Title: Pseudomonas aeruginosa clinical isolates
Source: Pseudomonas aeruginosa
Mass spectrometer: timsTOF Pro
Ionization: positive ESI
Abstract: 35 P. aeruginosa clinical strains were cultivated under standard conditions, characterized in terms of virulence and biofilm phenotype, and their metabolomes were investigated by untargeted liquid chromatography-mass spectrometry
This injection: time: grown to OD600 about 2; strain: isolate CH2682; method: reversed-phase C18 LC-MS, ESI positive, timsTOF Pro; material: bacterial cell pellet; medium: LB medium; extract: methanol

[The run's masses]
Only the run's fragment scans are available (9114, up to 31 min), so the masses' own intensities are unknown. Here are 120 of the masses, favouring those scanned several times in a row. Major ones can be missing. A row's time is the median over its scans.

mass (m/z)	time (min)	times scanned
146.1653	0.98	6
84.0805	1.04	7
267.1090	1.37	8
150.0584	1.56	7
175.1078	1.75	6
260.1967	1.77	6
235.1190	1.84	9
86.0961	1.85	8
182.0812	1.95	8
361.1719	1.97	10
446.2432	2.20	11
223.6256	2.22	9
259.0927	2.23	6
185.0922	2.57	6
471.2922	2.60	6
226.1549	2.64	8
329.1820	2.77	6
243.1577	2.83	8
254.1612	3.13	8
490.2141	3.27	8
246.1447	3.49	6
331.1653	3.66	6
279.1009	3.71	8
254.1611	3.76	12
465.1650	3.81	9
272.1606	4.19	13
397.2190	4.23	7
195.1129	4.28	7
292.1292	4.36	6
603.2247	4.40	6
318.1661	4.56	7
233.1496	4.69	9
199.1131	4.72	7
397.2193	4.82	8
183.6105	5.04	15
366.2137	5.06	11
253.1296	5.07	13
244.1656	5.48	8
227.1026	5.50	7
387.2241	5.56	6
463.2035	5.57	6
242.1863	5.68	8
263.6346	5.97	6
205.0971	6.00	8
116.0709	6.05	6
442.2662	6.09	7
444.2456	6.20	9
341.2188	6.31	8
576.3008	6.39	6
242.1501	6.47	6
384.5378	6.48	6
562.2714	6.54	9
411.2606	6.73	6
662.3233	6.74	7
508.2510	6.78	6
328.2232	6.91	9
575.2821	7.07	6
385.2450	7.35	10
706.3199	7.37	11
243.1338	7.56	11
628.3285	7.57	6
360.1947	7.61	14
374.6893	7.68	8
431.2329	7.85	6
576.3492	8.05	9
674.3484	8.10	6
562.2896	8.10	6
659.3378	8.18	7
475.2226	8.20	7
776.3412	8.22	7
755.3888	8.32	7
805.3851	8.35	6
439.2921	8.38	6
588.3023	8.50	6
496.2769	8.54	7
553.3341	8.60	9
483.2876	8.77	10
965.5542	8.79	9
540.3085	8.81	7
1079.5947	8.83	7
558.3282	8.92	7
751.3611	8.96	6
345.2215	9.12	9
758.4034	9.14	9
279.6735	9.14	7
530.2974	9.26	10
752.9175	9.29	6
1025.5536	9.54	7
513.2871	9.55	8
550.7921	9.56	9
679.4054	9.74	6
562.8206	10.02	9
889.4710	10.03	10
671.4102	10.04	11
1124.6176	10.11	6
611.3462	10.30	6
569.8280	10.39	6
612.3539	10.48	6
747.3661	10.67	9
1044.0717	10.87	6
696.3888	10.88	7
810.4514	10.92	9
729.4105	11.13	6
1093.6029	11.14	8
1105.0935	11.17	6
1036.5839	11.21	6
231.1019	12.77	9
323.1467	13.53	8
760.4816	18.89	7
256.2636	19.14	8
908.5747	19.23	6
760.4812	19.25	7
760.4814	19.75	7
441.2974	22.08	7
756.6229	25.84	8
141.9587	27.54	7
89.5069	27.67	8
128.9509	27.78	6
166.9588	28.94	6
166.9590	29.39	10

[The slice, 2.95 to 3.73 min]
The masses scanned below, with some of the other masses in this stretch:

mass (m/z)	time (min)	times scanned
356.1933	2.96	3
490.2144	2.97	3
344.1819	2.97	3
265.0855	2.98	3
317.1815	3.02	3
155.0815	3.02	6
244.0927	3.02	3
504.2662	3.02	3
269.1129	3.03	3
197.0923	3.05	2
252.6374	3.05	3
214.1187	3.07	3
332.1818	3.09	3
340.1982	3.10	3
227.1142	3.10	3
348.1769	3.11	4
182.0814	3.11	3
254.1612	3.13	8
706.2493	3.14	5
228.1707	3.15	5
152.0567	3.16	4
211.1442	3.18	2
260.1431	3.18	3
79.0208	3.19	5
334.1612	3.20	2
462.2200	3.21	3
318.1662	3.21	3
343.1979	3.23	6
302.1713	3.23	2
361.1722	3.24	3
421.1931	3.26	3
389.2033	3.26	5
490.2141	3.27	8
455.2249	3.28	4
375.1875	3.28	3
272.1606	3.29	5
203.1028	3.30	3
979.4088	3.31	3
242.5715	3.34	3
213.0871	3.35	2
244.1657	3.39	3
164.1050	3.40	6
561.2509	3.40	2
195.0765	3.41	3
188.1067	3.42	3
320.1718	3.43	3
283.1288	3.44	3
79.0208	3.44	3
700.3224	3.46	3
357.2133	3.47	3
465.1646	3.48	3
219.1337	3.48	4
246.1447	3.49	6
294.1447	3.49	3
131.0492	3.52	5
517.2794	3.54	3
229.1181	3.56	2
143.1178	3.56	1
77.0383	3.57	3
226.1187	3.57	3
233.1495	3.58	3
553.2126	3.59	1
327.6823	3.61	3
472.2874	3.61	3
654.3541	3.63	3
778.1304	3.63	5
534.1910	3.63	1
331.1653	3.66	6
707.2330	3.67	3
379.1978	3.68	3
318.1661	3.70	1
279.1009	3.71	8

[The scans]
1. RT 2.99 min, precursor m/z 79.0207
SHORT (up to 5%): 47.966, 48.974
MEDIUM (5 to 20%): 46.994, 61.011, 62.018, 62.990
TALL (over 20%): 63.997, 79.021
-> [M+H]+ of C2H6OS, probably Dimethyl sulfoxide, C[S+](C)[O-]. Confidence 0.78.
Peak formulas, by exact mass: 46.994 CH3S+ loss of CH4O | 61.011 C2H5S+ loss of H2O | 62.990 CH3OS+ loss of CH4 | 79.021 C2H7OS+ (precursor)
Chance of each structure for C2H6OS [M+H]+: 0.78 Dimethyl sulfoxide, C[S+](C)[O-] | 0.22 something else

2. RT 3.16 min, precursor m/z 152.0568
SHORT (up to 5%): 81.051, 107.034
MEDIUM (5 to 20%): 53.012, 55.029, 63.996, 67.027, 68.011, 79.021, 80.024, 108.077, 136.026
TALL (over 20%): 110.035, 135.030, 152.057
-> Composition C5H6N5O+; not identified further. Confidence 1.00.
Peak formulas, by exact mass: 55.029 C2H3N2+ loss of C3H3N3O | 80.024 C3H2N3+ loss of C2H4N2O | 110.035 C4H4N3O+ loss of CH2N2 | 135.030 C5H3N4O+ loss of NH3 | 152.057 C5H6N5O+ (precursor)

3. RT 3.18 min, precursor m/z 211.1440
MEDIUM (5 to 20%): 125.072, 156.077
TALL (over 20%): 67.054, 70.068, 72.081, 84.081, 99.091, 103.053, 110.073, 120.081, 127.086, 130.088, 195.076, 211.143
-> Composition C11H19N2O2+; not identified further. Confidence 0.95.
Peak formulas, by exact mass: 67.054 C5H7+ loss of C6H12N2O2 | 72.081 C4H10N+ loss of C7H9NO2 | 84.081 C5H10N+ loss of C6H9NO2 | 99.091 C5H11N2+ loss of C6H8O2 | 120.081 C8H10N+ loss of C3H9NO2 | 125.072 C6H9N2O+ loss of C5H10O | 127.086 C6H11N2O+ loss of C5H8O | 211.143 C11H19N2O2+ (precursor)

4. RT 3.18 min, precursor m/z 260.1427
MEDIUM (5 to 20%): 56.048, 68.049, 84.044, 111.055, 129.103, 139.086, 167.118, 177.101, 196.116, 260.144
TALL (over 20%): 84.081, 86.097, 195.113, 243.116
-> Ion C11H22N3O2S+, likely [M+H]+ of C11H21N3O2S; structure open. Confidence 0.76.
Peak formulas, by exact mass: 68.049 C4H6N+ loss of C7H16N2O2S | 84.044 C4H6NO+ loss of C7H16N2OS | 84.081 C5H10N+ loss of C6H12N2O2S | 86.097 C5H12N+ loss of C6H10N2O2S | 111.055 C5H7N2O+ loss of C6H15NOS | 129.103 C6H13N2O+ loss of C5H9NOS | 139.086 C7H11N2O+ loss of C4H11NOS | 167.118 C9H15N2O+ loss of C2H7NOS | 177.101 C10H13N2O+ | 195.113 C10H15N2O2+ | 243.116 C11H19N2O2S+ loss of NH3 | 260.144 C11H22N3O2S+ (precursor)
Chance of each structure for C11H21N3O2S [M+H]+: 0.10 CSCCC1NC(=O)C(CCCCN)NC1=O (in silico) | 0.90 something else

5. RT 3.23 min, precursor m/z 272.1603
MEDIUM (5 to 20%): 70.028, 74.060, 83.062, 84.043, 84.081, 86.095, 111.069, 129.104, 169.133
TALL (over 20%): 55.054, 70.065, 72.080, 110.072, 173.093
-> Ion C12H22N3O4+, likely [M+H]+ of C12H21N3O4; structure open. Confidence 0.96.
Peak formulas, by exact mass: 55.054 C4H7+ | 70.028 C3H4NO+ | 70.065 C4H8N+ | 72.080 C4H10N+ | 74.060 C3H8NO+ loss of C9H14N2O3 | 84.081 C5H10N+ loss of C7H12N2O4 | 110.072 C5H8N3+ loss of C7H14O4 | 169.133 C9H17N2O+ loss of C3H5NO3 | 173.093 C7H13N2O3+ loss of C5H9NO
Chance of each structure for C12H21N3O4 [M+H]+: 0.46 Val-Pro-Gly, CC(C)C(N)C(=O)N1CCCC1C(=O)NCC(=O)O | 0.54 something else

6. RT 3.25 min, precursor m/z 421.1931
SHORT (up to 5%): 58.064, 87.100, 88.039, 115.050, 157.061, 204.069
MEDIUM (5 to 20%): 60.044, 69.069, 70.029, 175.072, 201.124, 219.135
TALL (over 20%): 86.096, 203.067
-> Ion C16H29N4O9+, likely [M+H]+ of C16H28N4O9; structure open. Confidence 1.00.
Peak formulas, by exact mass: 60.044 C2H6NO+ | 69.069 C5H9+ | 70.029 C3H4NO+ | 86.096 C5H12N+ | 115.050 C4H7N2O2+ | 175.072 C6H11N2O4+ | 201.124 C9H17N2O3+ | 203.067 C7H11N2O5+ | 219.135 C9H19N2O4+
Chance of each structure for C16H28N4O9 [M+H]+: 0.06 CCC(C)C(NC(=O)C(CO)NC(=O)C(N)CC(=O)O)C(=O)NC(CO)C(=O)O (in silico) | 0.04 CCC(C)C(NC(=O)C(CC(=O)O)NC(=O)C(N)CO)C(=O)NC(CO)C(=O)O (in silico) | 0.90 something else

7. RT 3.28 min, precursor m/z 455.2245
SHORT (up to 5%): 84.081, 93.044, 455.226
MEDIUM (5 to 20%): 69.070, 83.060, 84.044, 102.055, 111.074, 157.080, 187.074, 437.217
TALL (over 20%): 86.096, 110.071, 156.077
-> Ion C19H31N6O7+, likely [M+H]+ of C19H30N6O7; structure open. Confidence 0.96.
Peak formulas, by exact mass: 69.070 C5H9+ | 83.060 C4H7N2+ | 84.044 C4H6NO+ | 86.096 C5H12N+ | 102.055 C4H8NO2+ | 110.071 C5H8N3+ | 156.077 C6H10N3O2+ | 187.074 C8H7N6+ | 455.226 C19H31N6O7+ (precursor)
Chance of each structure for C19H30N6O7 [M+H]+: 0.12 CCC(C)C(NC(=O)CNC(=O)C(N)CCC(=O)O)C(=O)NC(Cc1cnc[nH]1)C(=O)O (in silico) | 0.04 CC(C)CC(NC(=O)CNC(=O)C(N)CCC(=O)O)C(=O)NC(Cc1cnc[nH]1)C(=O)O (in silico) | 0.84 something else

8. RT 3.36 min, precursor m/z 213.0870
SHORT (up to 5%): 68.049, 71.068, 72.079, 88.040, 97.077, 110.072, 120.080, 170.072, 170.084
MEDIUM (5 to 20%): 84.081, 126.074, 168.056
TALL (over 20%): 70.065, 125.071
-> Ion C9H13N2O4+, likely [M+H]+ of C9H12N2O4; structure open. Confidence 0.93.
Peak formulas, by exact mass: 68.049 C4H6N+ loss of C5H7NO4 | 70.065 C4H8N+ loss of C5H5NO4 | 84.081 C5H10N+ loss of C4H3NO4 | 97.077 C5H9N2+ loss of C4H4O4 | 125.071 C6H9N2O+ loss of C3H4O3

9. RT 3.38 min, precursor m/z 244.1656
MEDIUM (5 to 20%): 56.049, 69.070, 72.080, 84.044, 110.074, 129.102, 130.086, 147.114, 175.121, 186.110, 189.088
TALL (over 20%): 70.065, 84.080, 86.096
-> Ion C11H22N3O3+, likely [M+H]+ of C11H21N3O3; structure open. Confidence 0.90.
Peak formulas, by exact mass: 56.049 C3H6N+ loss of C8H16N2O3 | 69.070 C5H9+ loss of C6H13N3O3 | 70.065 C4H8N+ loss of C7H14N2O3 | 72.080 C4H10N+ loss of C7H12N2O3 | 84.044 C4H6NO+ loss of C7H16N2O2 | 84.080 C5H10N+ loss of C6H12N2O3 | 86.096 C5H12N+ loss of C6H10N2O3 | 129.102 C6H13N2O+ loss of C5H9NO2 | 130.086 C6H12NO2+ loss of C5H10N2O
Chance of each structure for C11H21N3O3 [M+H]+: 0.06 Lysylproline, NCCCCC(N)C(=O)N1CCCC1C(=O)O | 0.05 prolyllysine, NCCCCC(NC(=O)C1CCCN1)C(=O)O | 0.89 something else

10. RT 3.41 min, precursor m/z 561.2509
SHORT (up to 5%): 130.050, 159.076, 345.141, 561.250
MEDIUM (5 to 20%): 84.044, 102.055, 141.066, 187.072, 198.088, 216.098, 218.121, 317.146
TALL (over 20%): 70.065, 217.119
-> Ion C22H37N6O11+, likely [M+H]+ of C22H36N6O11; structure open. Confidence 0.99. Likely class: Polypeptides.
Peak formulas, by exact mass: 70.065 C4H8N+ | 84.044 C4H6NO+ | 102.055 C4H8NO2+ | 141.066 C6H9N2O2+ | 159.076 C6H11N2O3+ | 187.072 C7H11N2O4+ | 198.088 C8H12N3O3+ | 216.098 C8H14N3O4+ | 317.146 C12H21N4O6+ | 345.141 C13H21N4O7+ | 561.250 C22H37N6O11+ (precursor)

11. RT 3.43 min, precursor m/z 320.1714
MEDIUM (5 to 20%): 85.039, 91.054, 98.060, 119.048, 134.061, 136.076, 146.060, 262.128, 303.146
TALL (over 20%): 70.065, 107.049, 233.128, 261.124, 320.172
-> Ion C15H22N5O3+, likely [M+H]+ of C15H21N5O3; structure open. Confidence 0.96.
Peak formulas, by exact mass: 70.065 C4H8N+ | 85.039 C3H5N2O+ | 91.054 C7H7+ | 98.060 C5H8NO+ | 107.049 C7H7O+ | 119.048 C8H7O+ | 134.061 C8H8NO+ loss of C7H14N4O2 | 136.076 C8H10NO+ loss of C7H12N4O2 | 146.060 C9H8NO+ loss of C6H14N4O2 | 233.128 C13H17N2O2+ loss of C2H5N3O | 261.124 C14H17N2O3+ loss of CH5N3 | 303.146 C15H19N4O3+ loss of NH3 | 320.172 C15H22N5O3+ (precursor)
Chance of each structure for C15H21N5O3 [M+H]+: 0.50 N=C(N)NCCCC1NC(=O)C(Cc2ccc(O)cc2)NC1=O | 0.50 something else

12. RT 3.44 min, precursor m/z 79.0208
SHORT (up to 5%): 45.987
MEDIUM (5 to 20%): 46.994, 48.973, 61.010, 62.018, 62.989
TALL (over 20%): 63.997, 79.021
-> [M+H]+ of C2H6OS, probably Dimethyl sulfoxide, C[S+](C)[O-]. Confidence 0.78.
Peak formulas, by exact mass: 48.973 HOS+ loss of C2H6 | 61.010 C2H5S+ loss of H2O | 79.021 C2H7OS+ (precursor)
Chance of each structure for C2H6OS [M+H]+: 0.78 Dimethyl sulfoxide, C[S+](C)[O-] | 0.22 something else

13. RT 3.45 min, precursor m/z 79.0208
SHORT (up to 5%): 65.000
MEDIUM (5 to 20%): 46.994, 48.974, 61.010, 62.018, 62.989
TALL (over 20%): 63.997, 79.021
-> [M+H]+ of C2H6OS, probably Dimethyl sulfoxide, C[S+](C)[O-]. Confidence 0.78.
Peak formulas, by exact mass: 46.994 CH3S+ loss of CH4O | 48.974 HOS+ loss of C2H6 | 61.010 C2H5S+ loss of H2O | 62.989 CH3OS+ loss of CH4 | 79.021 C2H7OS+ (precursor)
Chance of each structure for C2H6OS [M+H]+: 0.78 Dimethyl sulfoxide, C[S+](C)[O-] | 0.22 something else

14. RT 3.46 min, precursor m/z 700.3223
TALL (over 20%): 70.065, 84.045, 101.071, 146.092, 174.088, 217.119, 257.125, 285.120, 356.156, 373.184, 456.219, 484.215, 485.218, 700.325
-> Small ions: 146.092 C5H12N3O2+, 101.071 C4H9N2O+, 84.045 C4H6NO+, 70.065 C4H8N+. Possible markers: 84.045 (glutamate or glutamine fragment), 70.065 (proline immonium). No confident formula. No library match.

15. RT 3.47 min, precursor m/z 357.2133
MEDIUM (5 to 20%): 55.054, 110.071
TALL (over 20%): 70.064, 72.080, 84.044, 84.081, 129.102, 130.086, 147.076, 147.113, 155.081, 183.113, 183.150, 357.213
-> Ion C16H29N4O5+, likely [M+H]+ of C16H28N4O5; structure open. Confidence 0.95.
Peak formulas, by exact mass: 55.054 C4H7+ | 70.064 C4H8N+ | 72.080 C4H10N+ | 84.044 C4H6NO+ | 84.081 C5H10N+ | 110.071 C5H8N3+ | 129.102 C6H13N2O+ | 130.086 C6H12NO2+ | 147.076 C5H11N2O3+ | 147.113 C6H15N2O2+ | 155.081 C7H11N2O2+ | 183.113 C9H15N2O2+ loss of C7H14N2O3 | 183.150 C10H19N2O+ loss of C6H10N2O4 | 357.213 C16H29N4O5+ (precursor)
Chance of each structure for C16H28N4O5 [M+H]+: 0.22 PyroGlu-Val-Lys, CC(C)C(NC(=O)C1CCC(=O)N1)C(=O)NC(CCCCN)C(=O)O | 0.78 something else

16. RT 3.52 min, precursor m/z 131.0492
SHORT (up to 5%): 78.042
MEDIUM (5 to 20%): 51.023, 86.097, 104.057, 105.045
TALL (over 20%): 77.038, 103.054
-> Composition C9H7O+; not identified further. Confidence 1.00.
Peak formulas, by exact mass: 51.023 C4H3+ loss of C5H4O | 77.038 C6H5+ loss of C3H2O | 103.054 C8H7+ loss of CO

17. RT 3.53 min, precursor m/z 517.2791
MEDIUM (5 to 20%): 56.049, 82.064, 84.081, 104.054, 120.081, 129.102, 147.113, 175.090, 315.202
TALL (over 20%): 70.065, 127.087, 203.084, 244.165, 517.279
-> Ion C22H41N6O6S+, likely [M+H]+ of C22H40N6O6S; structure open. Confidence 0.96.
Peak formulas, by exact mass: 56.049 C3H6N+ | 70.065 C4H8N+ | 84.081 C5H10N+ | 104.054 C4H10NS+ | 120.081 C8H10N+ | 127.087 C6H11N2O+ | 129.102 C6H13N2O+ | 147.113 C6H15N2O2+ | 175.090 C7H15N2OS+ | 203.084 C8H15N2O2S+ | 244.165 C11H22N3O3+ | 517.279 C22H41N6O6S+ (precursor)
Chance of each structure for C22H40N6O6S [M+H]+: 0.16 CSCCC(NC(=O)C(C)N)C(=O)NC(C)C(=O)N1CCCC1C(=O)NC(CCCCN)C(=O)O (in silico) | 0.84 something else

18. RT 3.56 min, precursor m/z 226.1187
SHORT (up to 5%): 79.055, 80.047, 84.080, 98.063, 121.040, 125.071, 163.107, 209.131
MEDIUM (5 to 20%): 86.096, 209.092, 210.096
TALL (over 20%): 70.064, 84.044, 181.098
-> Ion C10H16N3O3+, likely [M+H]+ of C10H15N3O3; structure open. Confidence 0.84. Likely class: Carboxylic acids and derivatives.
Peak formulas, by exact mass: 70.064 C4H8N+ loss of C6H8N2O3 | 84.044 C4H6NO+ loss of C6H10N2O2 | 86.096 C5H12N+ loss of C5H4N2O3 | 125.071 C6H9N2O+ loss of C4H7NO2 | 181.098 C9H13N2O2+ loss of CH3NO | 209.092 C10H13N2O3+ loss of NH3
Chance of each structure for C10H15N3O3 [M+H]+: 0.20 NC(=O)CCC1NC(=O)C2CCCN2C1=O (in silico) | 0.04 NC(=O)C1CCC(=O)N2CCCC2C(=O)N1 | 0.03 NC(=O)C1CCCN1C(=O)C1CCC(=O)N1 | 0.73 something else

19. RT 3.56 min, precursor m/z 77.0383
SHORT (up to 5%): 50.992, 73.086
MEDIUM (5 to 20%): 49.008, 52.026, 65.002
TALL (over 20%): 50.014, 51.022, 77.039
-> Best ion formula, uncertain: C6H5+. A better scan would help confirm this. Confidence 0.76.
Peak formulas, by exact mass: 49.008 C4H+ loss of C2H4 | 51.022 C4H3+ loss of C2H2 | 77.039 C6H5+ (precursor)

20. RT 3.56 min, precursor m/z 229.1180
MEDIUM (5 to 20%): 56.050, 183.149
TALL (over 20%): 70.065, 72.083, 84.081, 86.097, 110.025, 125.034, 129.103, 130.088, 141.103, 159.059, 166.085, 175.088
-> Ion C10H17N2O4+, likely [M+H]+ of C10H16N2O4; structure open. Confidence 0.80.
Peak formulas, by exact mass: 56.050 C3H6N+ loss of C7H11NO4 | 70.065 C4H8N+ loss of C6H9NO4 | 84.081 C5H10N+ loss of C5H7NO4 | 86.097 C5H12N+ loss of C5H5NO4 | 110.025 C5H4NO2+ loss of C5H13NO2 | 129.103 C6H13N2O+ loss of C4H4O3 | 175.088 C10H11N2O+ loss of 3 H2O

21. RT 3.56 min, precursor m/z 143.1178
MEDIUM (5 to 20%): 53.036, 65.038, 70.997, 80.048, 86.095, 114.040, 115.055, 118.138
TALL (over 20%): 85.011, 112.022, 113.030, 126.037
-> Best ion formula, uncertain: C7H15N2O+. A better scan would help confirm this. Some main peaks are unassigned, so the spectrum may be mixed.

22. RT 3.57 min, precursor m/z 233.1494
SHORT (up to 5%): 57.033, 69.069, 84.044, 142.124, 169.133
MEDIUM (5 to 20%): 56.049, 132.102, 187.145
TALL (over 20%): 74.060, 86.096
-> Ion C10H21N2O4+, likely [M+H]+ of C10H20N2O4; structure open. Confidence 0.99. Likely class: Carboxylic acids and derivatives.
Peak formulas, by exact mass: 56.049 C3H6N+ loss of C7H15NO4 | 74.060 C3H8NO+ loss of C7H13NO3 | 84.044 C4H6NO+ loss of C6H15NO3 | 86.096 C5H12N+ loss of C5H9NO4 | 132.102 C6H14NO2+ loss of C4H7NO2 | 187.145 C9H19N2O2+ loss of CH2O2

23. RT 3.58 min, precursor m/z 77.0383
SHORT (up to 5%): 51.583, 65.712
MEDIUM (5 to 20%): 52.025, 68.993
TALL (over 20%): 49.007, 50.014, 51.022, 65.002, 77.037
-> Best ion formula, uncertain: C6H5+. A better scan would help confirm this. Confidence 0.76.
Peak formulas, by exact mass: 49.007 C4H+ loss of C2H4 | 51.022 C4H3+ loss of C2H2

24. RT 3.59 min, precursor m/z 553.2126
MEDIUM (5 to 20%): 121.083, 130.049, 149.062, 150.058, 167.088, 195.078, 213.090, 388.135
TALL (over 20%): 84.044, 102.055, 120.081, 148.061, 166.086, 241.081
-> Ion C24H33N4O11+, likely [M+H]+ of C24H32N4O11; structure open. Confidence 0.92.
Peak formulas, by exact mass: 84.044 C4H6NO+ | 102.055 C4H8NO2+ | 120.081 C8H10N+ | 130.049 C5H8NO3+ | 148.061 C5H10NO4+ | 166.086 C9H12NO2+ | 241.081 C10H13N2O5+ | 388.135 C15H22N3O9+ loss of C9H11NO2
Chance of each structure for C24H32N4O11 [M+H]+: 0.13 NC(CCC(=O)O)C(=O)NC(CCC(=O)O)C(=O)NC(CCC(=O)O)C(=O)NC(Cc1ccccc1)C(=O)O (in silico) | 0.87 something else

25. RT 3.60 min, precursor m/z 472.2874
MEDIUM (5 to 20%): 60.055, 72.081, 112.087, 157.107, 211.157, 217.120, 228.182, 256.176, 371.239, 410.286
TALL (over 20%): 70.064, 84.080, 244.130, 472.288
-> Ion C20H38N7O6+, likely [M+H]+ of C20H37N7O6; structure open. A better scan would help confirm this. Confidence 0.93.
Peak formulas, by exact mass: 70.064 C4H8N+ | 72.081 C4H10N+ | 112.087 C5H10N3+ | 217.120 C10H13N6+ | 228.182 C10H22N5O+ | 244.130 C10H18N3O4+ | 256.176 C11H22N5O2+ | 472.288 C20H38N7O6+ (precursor)
Chance of each structure for C20H37N7O6 [M+H]+: 0.14 CC(C)C(NC(=O)C(N)CCCNC(=N)N)C(=O)N1CCCC1C(=O)NC(C(=O)O)C(C)O (in silico) | 0.86 something else

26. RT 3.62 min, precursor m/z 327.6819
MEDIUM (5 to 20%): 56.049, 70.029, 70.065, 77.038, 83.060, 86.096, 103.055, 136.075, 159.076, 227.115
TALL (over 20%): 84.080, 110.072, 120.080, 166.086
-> Small ions: 120.080 C8H10N+, 110.072 C5H8N3+, 86.096 C5H12N+, 84.080 C5H10N+, 83.060 C4H7N2+, 77.038 C6H5+, 70.065 C4H8N+, 70.029 C3H4NO+, 56.049 C3H6N+. Possible markers: 120.080 (phenylalanine immonium), 110.072 (histidine immonium), 84.080 (lysine or pipecolate immonium). No confident formula. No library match.

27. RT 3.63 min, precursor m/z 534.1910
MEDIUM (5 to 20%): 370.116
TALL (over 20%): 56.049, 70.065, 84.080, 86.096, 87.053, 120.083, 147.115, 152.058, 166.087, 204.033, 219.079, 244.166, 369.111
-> Small ions: 166.087 C9H12NO2+, 86.096 C5H12N+, 70.065 C4H8N+, 56.049 C3H6N+. Possible markers: 86.096 (leucine or isoleucine immonium), 70.065 (proline immonium). No confident formula. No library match.

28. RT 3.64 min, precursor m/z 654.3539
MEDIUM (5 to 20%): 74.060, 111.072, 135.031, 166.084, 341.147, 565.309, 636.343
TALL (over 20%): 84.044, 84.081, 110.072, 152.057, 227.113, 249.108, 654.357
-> Losses from the precursor: H2O to 636.343. Small ions: 110.072 C5H8N3+, 84.081 C5H10N+, 84.044 C4H6NO+, 74.060 C3H8NO+. Possible markers: 110.072 (histidine immonium), 84.081 (lysine or pipecolate immonium), 84.044 (glutamate or glutamine fragment). No confident formula. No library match.

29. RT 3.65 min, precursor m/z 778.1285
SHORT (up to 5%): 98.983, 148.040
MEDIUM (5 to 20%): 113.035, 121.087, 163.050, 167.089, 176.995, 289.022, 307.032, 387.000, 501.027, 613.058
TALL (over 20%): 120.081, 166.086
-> Small ions: 120.081 C8H10N+, 113.035 C4H5N2O2+. Possible markers: 120.081 (phenylalanine immonium). No confident formula. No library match.

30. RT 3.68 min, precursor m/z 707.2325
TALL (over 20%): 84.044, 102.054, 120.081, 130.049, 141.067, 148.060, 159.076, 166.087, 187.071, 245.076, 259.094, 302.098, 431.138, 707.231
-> Small ions: 166.087 C9H12NO2+, 159.076 C6H11N2O3+, 120.081 C8H10N+, 84.044 C4H6NO+. Possible markers: 120.081 (phenylalanine immonium), 84.044 (glutamate or glutamine fragment). No confident formula. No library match.

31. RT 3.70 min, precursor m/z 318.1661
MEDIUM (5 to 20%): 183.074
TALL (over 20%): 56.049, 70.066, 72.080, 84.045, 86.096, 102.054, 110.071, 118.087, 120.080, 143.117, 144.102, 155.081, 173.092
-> Composition C13H24N3O6+; not identified further. A better scan would help confirm this. Confidence 0.95.
Peak formulas, by exact mass: 56.049 C3H6N+ | 72.080 C4H10N+ | 84.045 C4H6NO+ | 86.096 C5H12N+ | 110.071 C5H8N3+ | 118.087 C5H12NO2+ | 120.080 C8H10N+ loss of C5H14N2O6 | 144.102 C7H14NO2+ loss of C6H10N2O4 | 155.081 C7H11N2O2+ loss of C6H13NO4 | 173.092 C7H13N2O3+ loss of C6H11NO3
Chance of each structure for C13H23N3O6 [M+H]+: 0.09 Val-Ala-Glu, CC(NC(=O)C(N)C(C)C)C(=O)NC(CCC(=O)O)C(=O)O | 0.09 Ala-Val-Glu, CC(N)C(=O)NC(C(=O)NC(CCC(=O)O)C(=O)O)C(C)C | 0.07 Ala-Glu-Val, CC(N)C(=O)NC(CCC(=O)O)C(=O)NC(C(=O)O)C(C)C | 0.05 Gly-Leu-Glu, CC(C)CC(NC(=O)CN)C(=O)NC(CCC(=O)O)C(=O)O | 0.05 Val-Glu-Ala, CC(NC(=O)C(CCC(=O)O)NC(=O)C(N)C(C)C)C(=O)O | 0.65 something else

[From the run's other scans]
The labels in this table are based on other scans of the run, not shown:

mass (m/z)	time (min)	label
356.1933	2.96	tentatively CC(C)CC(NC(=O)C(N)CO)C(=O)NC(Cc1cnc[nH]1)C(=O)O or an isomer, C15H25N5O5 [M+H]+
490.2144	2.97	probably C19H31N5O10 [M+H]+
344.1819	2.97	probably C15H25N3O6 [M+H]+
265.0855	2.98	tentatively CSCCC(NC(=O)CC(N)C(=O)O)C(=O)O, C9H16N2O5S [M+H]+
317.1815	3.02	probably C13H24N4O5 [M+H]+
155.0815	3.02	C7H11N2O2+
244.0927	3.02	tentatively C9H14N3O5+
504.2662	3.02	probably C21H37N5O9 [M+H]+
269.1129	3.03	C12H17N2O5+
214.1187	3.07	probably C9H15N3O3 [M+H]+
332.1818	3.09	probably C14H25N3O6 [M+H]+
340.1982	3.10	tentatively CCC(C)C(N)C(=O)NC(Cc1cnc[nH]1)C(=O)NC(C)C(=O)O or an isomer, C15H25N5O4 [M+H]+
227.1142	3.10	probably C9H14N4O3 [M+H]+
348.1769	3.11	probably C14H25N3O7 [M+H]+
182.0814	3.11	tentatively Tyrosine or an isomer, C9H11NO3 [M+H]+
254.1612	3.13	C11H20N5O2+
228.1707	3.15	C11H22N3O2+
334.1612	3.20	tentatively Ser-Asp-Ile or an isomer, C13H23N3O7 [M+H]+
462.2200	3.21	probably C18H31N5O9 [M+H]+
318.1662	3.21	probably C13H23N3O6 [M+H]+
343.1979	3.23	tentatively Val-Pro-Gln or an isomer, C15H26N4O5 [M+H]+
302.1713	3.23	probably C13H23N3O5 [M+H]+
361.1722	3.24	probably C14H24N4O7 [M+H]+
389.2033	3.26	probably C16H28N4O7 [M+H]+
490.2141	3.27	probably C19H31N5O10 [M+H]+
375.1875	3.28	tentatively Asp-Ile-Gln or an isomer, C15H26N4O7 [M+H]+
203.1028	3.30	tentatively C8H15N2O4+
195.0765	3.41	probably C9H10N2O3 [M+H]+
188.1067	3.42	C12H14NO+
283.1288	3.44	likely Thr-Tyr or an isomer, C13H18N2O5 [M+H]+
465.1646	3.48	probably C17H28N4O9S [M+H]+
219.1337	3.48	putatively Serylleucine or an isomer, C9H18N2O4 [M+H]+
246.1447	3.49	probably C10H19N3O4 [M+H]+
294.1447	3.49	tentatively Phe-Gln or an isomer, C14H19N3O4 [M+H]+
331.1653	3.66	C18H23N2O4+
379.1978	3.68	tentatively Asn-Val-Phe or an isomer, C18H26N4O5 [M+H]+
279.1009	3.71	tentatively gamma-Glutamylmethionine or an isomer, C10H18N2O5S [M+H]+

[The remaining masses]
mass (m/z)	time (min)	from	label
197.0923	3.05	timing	probably [M+H-NH3]+ of the molecule that gives 214.1187 (C9H15N3O3)
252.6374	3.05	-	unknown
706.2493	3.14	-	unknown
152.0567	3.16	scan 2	C5H6N5O+
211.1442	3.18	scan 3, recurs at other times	C11H19N2O2+ (perhaps background, or a peak's tail)
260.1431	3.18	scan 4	probably C11H21N3O2S [M+H]+
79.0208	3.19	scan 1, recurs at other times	likely Dimethyl sulfoxide, C2H6OS [M+H]+, usually a lab contaminant (perhaps background, or a peak's tail)
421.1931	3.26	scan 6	probably C16H28N4O9 [M+H]+
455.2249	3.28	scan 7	probably C19H30N6O7 [M+H]+
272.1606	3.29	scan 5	probably C12H21N3O4 [M+H]+
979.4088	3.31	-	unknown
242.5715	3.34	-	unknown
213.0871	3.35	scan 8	probably C9H12N2O4 [M+H]+
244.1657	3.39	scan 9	probably C11H21N3O3 [M+H]+
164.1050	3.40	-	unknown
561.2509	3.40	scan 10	probably C22H36N6O11 [M+H]+
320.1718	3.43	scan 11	probably C15H21N5O3 [M+H]+
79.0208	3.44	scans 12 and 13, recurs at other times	likely Dimethyl sulfoxide, C2H6OS [M+H]+, usually a lab contaminant (perhaps background, or a peak's tail)
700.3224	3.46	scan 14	unknown
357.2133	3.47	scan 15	probably C16H28N4O5 [M+H]+
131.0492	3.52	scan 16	C9H7O+
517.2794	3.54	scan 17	probably C22H40N6O6S [M+H]+
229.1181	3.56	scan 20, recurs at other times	probably C10H16N2O4 [M+H]+ (perhaps background, or a peak's tail)
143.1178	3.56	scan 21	tentatively C7H15N2O+ (the spectrum may be mixed)
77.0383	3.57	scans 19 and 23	tentatively C6H5+
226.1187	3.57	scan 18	probably C10H15N3O3 [M+H]+
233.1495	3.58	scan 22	probably C10H20N2O4 [M+H]+
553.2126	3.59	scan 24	probably C24H32N4O11 [M+H]+
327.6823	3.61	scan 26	unknown
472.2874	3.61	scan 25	probably C20H37N7O6 [M+H]+
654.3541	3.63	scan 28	unknown
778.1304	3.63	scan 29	unknown
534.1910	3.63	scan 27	unknown
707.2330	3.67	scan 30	unknown
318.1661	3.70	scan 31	probably C13H24N3O6+

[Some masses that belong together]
- At 3.07 min, 2 masses probably come from one molecule, C9H15N3O3: 214.1187 [M+H]+ and 197.0923 [M+H-NH3]+.